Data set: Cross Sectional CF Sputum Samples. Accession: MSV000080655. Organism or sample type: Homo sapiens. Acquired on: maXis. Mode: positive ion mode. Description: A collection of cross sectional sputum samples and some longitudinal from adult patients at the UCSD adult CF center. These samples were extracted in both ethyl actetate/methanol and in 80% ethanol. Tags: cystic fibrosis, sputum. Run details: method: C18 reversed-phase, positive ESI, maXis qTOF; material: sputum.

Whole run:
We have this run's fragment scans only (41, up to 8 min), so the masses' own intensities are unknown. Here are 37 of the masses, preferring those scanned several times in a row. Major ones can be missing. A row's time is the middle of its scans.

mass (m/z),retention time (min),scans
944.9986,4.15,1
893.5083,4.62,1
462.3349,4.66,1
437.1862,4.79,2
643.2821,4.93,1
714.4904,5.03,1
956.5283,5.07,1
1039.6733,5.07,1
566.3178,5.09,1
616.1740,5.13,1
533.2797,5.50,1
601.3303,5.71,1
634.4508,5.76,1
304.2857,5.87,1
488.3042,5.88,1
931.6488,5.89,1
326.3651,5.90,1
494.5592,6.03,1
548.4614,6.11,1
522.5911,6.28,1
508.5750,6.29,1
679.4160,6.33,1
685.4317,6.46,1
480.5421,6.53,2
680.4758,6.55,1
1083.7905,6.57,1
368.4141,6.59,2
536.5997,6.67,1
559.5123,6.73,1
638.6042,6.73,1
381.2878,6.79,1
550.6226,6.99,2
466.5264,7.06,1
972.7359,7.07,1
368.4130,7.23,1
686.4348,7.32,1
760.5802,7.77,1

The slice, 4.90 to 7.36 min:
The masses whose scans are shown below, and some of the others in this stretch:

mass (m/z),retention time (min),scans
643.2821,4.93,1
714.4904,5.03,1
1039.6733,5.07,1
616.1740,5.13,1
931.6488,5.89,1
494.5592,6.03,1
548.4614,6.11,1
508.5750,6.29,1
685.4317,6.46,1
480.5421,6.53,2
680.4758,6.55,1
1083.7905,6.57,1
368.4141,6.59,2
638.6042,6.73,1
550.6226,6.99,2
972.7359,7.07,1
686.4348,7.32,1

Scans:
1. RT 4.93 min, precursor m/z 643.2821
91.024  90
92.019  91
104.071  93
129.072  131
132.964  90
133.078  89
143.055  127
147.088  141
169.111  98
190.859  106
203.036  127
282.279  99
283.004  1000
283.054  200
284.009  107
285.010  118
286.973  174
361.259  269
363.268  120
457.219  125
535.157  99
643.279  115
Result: By mass alone: 104.071 C4H10NO2+.

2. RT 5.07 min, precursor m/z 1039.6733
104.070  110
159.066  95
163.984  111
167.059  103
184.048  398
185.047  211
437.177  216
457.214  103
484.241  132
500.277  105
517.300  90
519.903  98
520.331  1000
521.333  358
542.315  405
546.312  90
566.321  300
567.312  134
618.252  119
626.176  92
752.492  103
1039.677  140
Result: By mass alone: 104.070 C4H10NO2+.

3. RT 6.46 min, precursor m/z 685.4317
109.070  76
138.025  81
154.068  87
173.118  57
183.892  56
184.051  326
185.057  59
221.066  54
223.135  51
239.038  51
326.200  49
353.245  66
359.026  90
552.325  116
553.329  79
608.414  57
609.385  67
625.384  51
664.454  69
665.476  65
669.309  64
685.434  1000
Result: Tentative composition C42H63NaO4P+. Another ion of the same compound would help confirm this.

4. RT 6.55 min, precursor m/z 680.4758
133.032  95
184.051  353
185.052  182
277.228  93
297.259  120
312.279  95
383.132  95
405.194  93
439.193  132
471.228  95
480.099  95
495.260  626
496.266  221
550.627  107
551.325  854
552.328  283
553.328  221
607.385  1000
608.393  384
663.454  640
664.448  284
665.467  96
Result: Tentative composition C42H67NO4P+. This scan alone may not settle the call.

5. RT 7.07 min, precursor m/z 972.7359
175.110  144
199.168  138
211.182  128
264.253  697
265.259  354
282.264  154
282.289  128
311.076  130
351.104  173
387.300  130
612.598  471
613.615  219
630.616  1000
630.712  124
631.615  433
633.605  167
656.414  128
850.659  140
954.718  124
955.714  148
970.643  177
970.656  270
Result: Likely the lipid Hex2Cer 42:2;O2 (C54H101NO13, [M+H]+).

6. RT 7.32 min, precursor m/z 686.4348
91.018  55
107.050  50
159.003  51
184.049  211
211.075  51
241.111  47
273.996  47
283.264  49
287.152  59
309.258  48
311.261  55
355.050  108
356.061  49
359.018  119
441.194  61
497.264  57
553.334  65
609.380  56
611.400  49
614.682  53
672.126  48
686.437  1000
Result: Mass differences fit C2H5NO2 to 611.400.

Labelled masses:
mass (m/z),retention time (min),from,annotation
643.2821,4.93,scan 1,unassigned
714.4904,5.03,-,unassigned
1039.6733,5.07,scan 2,unassigned
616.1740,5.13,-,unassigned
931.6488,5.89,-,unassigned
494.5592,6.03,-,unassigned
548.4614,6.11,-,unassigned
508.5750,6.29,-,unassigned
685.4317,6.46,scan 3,tentatively C42H63NaO4P+
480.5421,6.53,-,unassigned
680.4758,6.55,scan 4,tentatively C42H67NO4P+
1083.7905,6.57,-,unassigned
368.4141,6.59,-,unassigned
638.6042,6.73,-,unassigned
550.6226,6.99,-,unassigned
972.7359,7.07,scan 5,"likely Hex2Cer 42:2;O2, C54H101NO13 [M+H]+"
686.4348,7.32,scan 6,unassigned